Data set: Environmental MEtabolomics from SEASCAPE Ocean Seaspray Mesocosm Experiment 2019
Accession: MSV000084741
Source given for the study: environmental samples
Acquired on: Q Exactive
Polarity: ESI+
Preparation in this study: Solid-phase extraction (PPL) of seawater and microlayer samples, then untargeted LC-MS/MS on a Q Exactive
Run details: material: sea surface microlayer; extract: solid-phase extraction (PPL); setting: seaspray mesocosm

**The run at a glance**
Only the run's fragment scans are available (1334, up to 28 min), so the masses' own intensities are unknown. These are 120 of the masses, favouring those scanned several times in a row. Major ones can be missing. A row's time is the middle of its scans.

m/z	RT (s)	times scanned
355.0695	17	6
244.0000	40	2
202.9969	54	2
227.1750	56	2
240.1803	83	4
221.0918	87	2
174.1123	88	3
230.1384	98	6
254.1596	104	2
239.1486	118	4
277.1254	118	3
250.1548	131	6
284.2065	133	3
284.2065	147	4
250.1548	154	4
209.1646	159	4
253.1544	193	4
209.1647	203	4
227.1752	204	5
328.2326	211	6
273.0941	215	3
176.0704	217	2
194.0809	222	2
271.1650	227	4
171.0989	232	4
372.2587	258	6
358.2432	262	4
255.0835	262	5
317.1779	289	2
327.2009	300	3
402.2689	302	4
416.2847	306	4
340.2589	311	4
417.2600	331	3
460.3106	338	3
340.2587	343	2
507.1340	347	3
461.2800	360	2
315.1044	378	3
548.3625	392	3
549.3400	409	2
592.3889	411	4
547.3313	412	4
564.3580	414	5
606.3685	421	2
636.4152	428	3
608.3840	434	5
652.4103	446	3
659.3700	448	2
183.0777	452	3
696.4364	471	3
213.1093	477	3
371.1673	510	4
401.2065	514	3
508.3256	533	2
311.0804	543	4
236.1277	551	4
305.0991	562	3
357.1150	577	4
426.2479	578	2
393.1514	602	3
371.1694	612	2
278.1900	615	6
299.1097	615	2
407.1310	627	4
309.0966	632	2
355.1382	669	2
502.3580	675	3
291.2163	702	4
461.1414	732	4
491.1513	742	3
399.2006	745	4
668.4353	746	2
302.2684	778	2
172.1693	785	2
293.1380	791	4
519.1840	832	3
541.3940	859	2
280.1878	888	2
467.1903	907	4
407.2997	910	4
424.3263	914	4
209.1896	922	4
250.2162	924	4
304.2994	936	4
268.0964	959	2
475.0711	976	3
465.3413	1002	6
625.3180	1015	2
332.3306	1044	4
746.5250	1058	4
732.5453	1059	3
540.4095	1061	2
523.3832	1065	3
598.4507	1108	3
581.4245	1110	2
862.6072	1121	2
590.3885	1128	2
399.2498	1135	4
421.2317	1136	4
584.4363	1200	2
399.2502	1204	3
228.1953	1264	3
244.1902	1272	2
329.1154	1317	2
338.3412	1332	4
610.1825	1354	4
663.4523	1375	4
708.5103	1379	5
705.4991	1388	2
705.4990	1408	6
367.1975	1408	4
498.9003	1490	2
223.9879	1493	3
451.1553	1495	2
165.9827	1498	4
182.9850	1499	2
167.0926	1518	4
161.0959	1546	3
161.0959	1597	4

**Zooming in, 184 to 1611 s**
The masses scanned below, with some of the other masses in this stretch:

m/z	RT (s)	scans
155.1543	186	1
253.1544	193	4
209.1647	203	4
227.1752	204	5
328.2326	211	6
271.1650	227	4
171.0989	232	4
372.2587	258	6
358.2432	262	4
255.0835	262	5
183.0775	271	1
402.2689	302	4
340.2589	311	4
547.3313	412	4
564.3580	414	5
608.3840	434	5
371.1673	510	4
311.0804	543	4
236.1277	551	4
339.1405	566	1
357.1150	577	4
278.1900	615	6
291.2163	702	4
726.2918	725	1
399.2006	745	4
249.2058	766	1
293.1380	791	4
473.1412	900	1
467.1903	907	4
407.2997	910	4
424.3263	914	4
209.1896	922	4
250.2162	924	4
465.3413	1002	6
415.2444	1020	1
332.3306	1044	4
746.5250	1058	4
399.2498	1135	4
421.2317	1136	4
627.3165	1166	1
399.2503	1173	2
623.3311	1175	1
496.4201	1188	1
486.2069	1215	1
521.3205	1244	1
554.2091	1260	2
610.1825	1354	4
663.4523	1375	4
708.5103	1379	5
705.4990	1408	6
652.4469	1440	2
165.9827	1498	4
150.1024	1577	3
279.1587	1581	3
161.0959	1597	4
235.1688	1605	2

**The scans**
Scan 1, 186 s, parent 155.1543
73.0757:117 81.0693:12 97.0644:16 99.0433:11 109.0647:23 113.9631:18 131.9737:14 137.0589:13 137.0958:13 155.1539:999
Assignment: Composition C9H19N2+; not identified further. This scan alone may not settle the call. Confidence 0.97.
Assigned peaks:
73.0757 = C3H9N2+ loss of C6H10
81.0693 = C6H9+ loss of C3H10N2
155.1539 = C9H19N2+ (precursor)

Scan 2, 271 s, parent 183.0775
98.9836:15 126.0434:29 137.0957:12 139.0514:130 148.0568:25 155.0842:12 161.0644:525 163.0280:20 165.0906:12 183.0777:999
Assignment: Ion formula probably C11H12NaO+. This ion alone may not settle the call.

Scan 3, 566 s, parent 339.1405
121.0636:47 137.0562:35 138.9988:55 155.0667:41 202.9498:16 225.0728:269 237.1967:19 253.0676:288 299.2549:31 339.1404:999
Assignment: Ion formula probably C15H24NaO7+. Confidence 0.64.
Assigned peaks:
121.0636 = C8H9O+
137.0562 = C6H10NaO2+
138.9988 = C4H4NaO4+
155.0667 = C6H12NaO3+
225.0728 = C9H14NaO5+
253.0676 = C10H14NaO6+ loss of C5H10O
339.1404 = C15H24NaO7+ (precursor)

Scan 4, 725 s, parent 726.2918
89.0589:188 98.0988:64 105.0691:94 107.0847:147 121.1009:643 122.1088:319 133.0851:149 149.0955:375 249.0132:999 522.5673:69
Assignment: Low-mass fragments fit 149.0955 C10H13O+, 133.0851 C6H13O3+, 121.1009 C9H13+, 107.0847 C8H11+, 105.0691 C8H9+.

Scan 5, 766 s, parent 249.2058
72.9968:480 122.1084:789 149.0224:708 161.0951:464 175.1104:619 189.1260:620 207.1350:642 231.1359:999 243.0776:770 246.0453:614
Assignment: Ion formula probably C13H29O4+. The call may need more than this one scan.

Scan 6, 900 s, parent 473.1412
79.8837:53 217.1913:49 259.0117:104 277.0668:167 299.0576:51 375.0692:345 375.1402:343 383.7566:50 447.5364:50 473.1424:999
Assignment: C22H26NaO10+; most likely C22H26O10 as [M+Na]+. No structure assigned. Confidence 0.73.
Assigned peaks:
277.0668 = C12H14NaO6+
375.0692 = C18H15O9+
375.1402 = C18H24NaO7+ loss of C4H2O3
473.1424 = C22H26NaO10+ (precursor)

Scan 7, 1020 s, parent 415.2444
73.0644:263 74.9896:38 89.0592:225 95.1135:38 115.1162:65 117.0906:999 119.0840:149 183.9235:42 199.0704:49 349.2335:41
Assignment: C18H40O8P+; most likely C18H39O8P as [M+H]+. No structure assigned. Confidence 0.85.
Assigned peaks:
73.0644 = C4H9O+
89.0592 = C4H9O2+
117.0906 = C6H13O2+
Candidates for C18H39O8P [M+H]+, with the chance of each:
bis(2-butoxyethyl) 2-(4-hydroxybutoxy)ethyl phosphate, CCCCOCCOP(=O)(OCCOCCCC)OCCOCCCCO, p=0.21
none of these, p=0.79

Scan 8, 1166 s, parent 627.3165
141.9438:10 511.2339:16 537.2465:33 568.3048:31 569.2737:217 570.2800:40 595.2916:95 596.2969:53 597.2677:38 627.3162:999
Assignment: Ion formula probably C36H43N4O6+. Confidence 0.52.
Assigned peaks:
537.2465 = C32H33N4O4+ loss of C4H10O2
569.2737 = C33H37N4O5+ loss of C3H6O
595.2916 = C35H39N4O5+ loss of CH4O
596.2969 = C35H40N4O5+•
597.2677 = C34H37N4O6+ loss of C2H6
627.3162 = C36H43N4O6+ (precursor)
Candidates for C36H42N4O6 [M+H]+, with the chance of each:
COC(C)c1c(C)c2cc3[nH]c(cc4nc(cc5nc(cc1[nH]2)C(C)=C5CCC(=O)O)C(CCC(=O)O)=C4C)c(C)c3C(C)OC, p=0.29
CCc1c2[nH]c(c1C)C=C1NC(C3=c4[nH]c(c(C)c4C(=O)C3C(=O)OC)=Cc3[nH]c(c(=CO)c3CC)=C2)C(CCC(=O)OC)C1C, p=0.05
none of these, p=0.66

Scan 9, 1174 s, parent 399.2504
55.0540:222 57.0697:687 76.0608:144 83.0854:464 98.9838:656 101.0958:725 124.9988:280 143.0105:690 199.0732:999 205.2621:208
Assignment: Tentatively Tri(butoxyethyl)phosphate, CCCCOCCOP(=O)(OCCOCCCC)OCCOCCCC (C18H39O7P, [M+H]+). Confidence 0.61.
Assigned peaks:
55.0540 = C4H7+
57.0697 = C4H9+
83.0854 = C6H11+
98.9838 = H4O4P+
101.0958 = C6H13O+
124.9988 = C2H6O4P+
143.0105 = C2H8O5P+
199.0732 = C6H16O5P+
Candidates for C18H39O7P [M+H]+, with the chance of each:
Tri(butoxyethyl)phosphate, CCCCOCCOP(=O)(OCCOCCCC)OCCOCCCC, p=0.61
tris(2-butan-2-yloxyethyl) phosphate, CCC(C)OCCOP(=O)(OCCOC(C)CC)OCCOC(C)CC, p=0.08
tris[2-(2-methylpropoxy)ethyl] phosphate, CC(C)COCCOP(=O)(OCCOCC(C)C)OCCOCC(C)C, p=0.04
none of these, p=0.27

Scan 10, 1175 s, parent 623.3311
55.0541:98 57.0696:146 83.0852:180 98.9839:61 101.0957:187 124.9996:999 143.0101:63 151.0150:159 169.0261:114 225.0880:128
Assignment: Low-mass fragments fit 101.0957 C6H13O+, 83.0852 C6H11+, 57.0696 C4H9+, 55.0541 C4H7+.

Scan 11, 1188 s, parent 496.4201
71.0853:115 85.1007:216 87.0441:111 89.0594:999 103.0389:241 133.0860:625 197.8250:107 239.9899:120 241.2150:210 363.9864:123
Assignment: Ion formula probably C26H58NO7+. Confidence 0.62.
Assigned peaks:
71.0853 = C5H11+
85.1007 = C6H13+
87.0441 = C4H7O2+
103.0389 = C4H7O3+
241.2150 = C15H29O2+
Candidates for C26H54O7 [M+NH4]+, with the chance of each:
3,6,9,12,15,18-Hexaoxadotriacontan-1-ol, CCCCCCCCCCCCCCOCCOCCOCCOCCOCCOCCO, p=0.23
none of these, p=0.77

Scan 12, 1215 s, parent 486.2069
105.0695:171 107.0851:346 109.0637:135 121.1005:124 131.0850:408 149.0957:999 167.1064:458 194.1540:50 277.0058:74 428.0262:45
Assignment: Low-mass fragments fit 167.1064 C10H15O2+, 149.0957 C10H13O+, 131.0850 C10H11+, 121.1005 C9H13+, 107.0851 C8H11+, 105.0695 C8H9+.

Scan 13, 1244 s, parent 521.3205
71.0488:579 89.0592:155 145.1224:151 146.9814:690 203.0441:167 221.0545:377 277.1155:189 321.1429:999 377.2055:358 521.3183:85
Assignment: Low-mass fragments fit 89.0592 C4H9O2+, 71.0488 C4H7O+.

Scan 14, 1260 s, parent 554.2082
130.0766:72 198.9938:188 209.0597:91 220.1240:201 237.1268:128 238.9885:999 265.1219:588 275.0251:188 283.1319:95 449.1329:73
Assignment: No confident match or formula.

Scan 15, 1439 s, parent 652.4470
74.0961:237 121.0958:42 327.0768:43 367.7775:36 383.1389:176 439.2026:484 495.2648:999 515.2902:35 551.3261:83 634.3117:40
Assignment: Low-mass fragments fit 74.0961 C4H12N+. Formula candidates: C40H63NO4P+ 0.11.

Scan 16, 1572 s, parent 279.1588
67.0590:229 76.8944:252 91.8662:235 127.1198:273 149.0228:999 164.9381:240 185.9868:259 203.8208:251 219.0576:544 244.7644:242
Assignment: C16H23O4+; most likely C16H22O4 as [M+H]+. No structure assigned.

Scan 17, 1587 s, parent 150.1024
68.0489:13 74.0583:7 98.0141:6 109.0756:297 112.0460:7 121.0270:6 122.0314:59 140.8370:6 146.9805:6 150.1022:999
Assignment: Composition C8H12N3+; not identified further. This scan alone may not settle the call. Confidence 0.97.
Assigned peaks:
68.0489 = C4H6N+ loss of C4H6N2
109.0756 = C6H9N2+ loss of C2H3N
150.1022 = C8H12N3+ (precursor)

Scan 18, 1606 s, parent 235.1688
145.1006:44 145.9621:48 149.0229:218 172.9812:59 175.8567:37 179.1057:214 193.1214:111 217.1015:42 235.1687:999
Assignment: Ion formula probably C15H23O2+.

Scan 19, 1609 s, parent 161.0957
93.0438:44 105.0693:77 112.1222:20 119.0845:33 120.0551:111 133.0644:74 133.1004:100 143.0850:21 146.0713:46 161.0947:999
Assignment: Composition C11H13O+; not identified further. Confidence 1.00.
Assigned peaks:
105.0693 = C8H9+ loss of C3H4O
119.0845 = C9H11+ loss of C2H2O
133.0644 = C9H9O+ loss of C2H4
133.1004 = C10H13+ loss of CO
143.0850 = C11H11+ loss of H2O
146.0713 = C10H10O+•
161.0947 = C11H13O+ (precursor)

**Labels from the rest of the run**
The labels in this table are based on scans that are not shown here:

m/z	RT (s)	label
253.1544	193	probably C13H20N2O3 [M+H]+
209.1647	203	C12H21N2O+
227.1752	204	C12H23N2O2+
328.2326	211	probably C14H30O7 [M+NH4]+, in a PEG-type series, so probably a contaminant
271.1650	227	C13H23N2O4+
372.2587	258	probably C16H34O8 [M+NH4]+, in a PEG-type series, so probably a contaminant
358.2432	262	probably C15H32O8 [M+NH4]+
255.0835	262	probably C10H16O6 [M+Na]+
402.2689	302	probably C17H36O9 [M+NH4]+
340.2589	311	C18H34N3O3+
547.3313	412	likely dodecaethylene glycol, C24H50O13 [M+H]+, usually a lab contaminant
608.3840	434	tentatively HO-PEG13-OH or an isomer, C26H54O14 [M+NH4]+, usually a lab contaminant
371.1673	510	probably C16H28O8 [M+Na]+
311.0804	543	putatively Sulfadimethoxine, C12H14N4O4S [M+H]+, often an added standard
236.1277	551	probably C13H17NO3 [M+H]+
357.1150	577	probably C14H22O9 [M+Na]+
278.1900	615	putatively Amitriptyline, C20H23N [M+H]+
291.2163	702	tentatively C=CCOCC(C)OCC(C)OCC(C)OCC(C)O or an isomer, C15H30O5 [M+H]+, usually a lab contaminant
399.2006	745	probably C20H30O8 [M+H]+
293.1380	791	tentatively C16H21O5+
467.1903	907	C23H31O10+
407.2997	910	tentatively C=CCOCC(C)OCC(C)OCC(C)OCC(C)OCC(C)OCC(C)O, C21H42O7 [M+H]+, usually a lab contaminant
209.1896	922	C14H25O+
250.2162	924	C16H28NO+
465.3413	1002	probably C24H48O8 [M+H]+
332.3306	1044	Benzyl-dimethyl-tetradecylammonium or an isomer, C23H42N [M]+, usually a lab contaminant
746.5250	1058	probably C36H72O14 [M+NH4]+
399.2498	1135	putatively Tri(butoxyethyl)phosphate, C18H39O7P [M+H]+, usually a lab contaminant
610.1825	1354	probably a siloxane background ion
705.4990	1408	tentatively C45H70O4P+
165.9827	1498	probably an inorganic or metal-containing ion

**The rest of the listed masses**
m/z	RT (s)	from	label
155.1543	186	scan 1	probably C9H19N2+
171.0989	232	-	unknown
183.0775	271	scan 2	tentatively C11H12NaO+
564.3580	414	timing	probably [M+NH4]+ of the molecule that gives 547.3313 (likely dodecaethylene glycol), usually a lab contaminant
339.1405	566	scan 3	tentatively C15H24NaO7+
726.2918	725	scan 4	unknown
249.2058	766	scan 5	tentatively C13H29O4+
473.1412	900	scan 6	probably C22H26O10 [M+Na]+
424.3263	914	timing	probably [M+NH4]+ of the molecule that gives 407.2997 (tentatively C=CCOCC(C)OCC(C)OCC(C)OCC(C)OCC(C)OCC(C)O), usually a lab contaminant
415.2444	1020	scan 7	probably C18H39O8P [M+H]+
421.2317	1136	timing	probably [M+Na]+ of the molecule that gives 399.2498 (putatively Tri(butoxyethyl)phosphate), usually a lab contaminant
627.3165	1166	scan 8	tentatively C36H43N4O6+
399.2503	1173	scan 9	tentatively Tri(butoxyethyl)phosphate, C18H39O7P [M+H]+, usually a lab contaminant
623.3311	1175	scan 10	unknown
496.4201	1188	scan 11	tentatively C26H58NO7+
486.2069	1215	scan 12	unknown
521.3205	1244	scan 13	unknown
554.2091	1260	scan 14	unknown
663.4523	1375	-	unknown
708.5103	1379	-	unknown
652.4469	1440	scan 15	unknown
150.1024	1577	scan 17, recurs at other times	probably C8H12N3+ (perhaps background, or a peak's tail)
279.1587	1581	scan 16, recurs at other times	probably C16H22O4 [M+H]+ (perhaps background, or a peak's tail)
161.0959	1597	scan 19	C11H13O+
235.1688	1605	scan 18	tentatively C15H23O2+

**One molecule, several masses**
- At 412 s, 2 masses probably come from one molecule, likely dodecaethylene glycol (C24H50O13), usually a lab contaminant: 547.3313 [M+H]+ and 564.3580 [M+NH4]+.
- At 910 s, 2 masses probably come from one molecule, tentatively C=CCOCC(C)OCC(C)OCC(C)OCC(C)OCC(C)OCC(C)O (C21H42O7), usually a lab contaminant: 407.2997 [M+H]+ and 424.3263 [M+NH4]+.
- At 1135 s, 2 masses probably come from one molecule, putatively Tri(butoxyethyl)phosphate (C18H39O7P), usually a lab contaminant: 399.2498 [M+H]+ and 421.2317 [M+Na]+.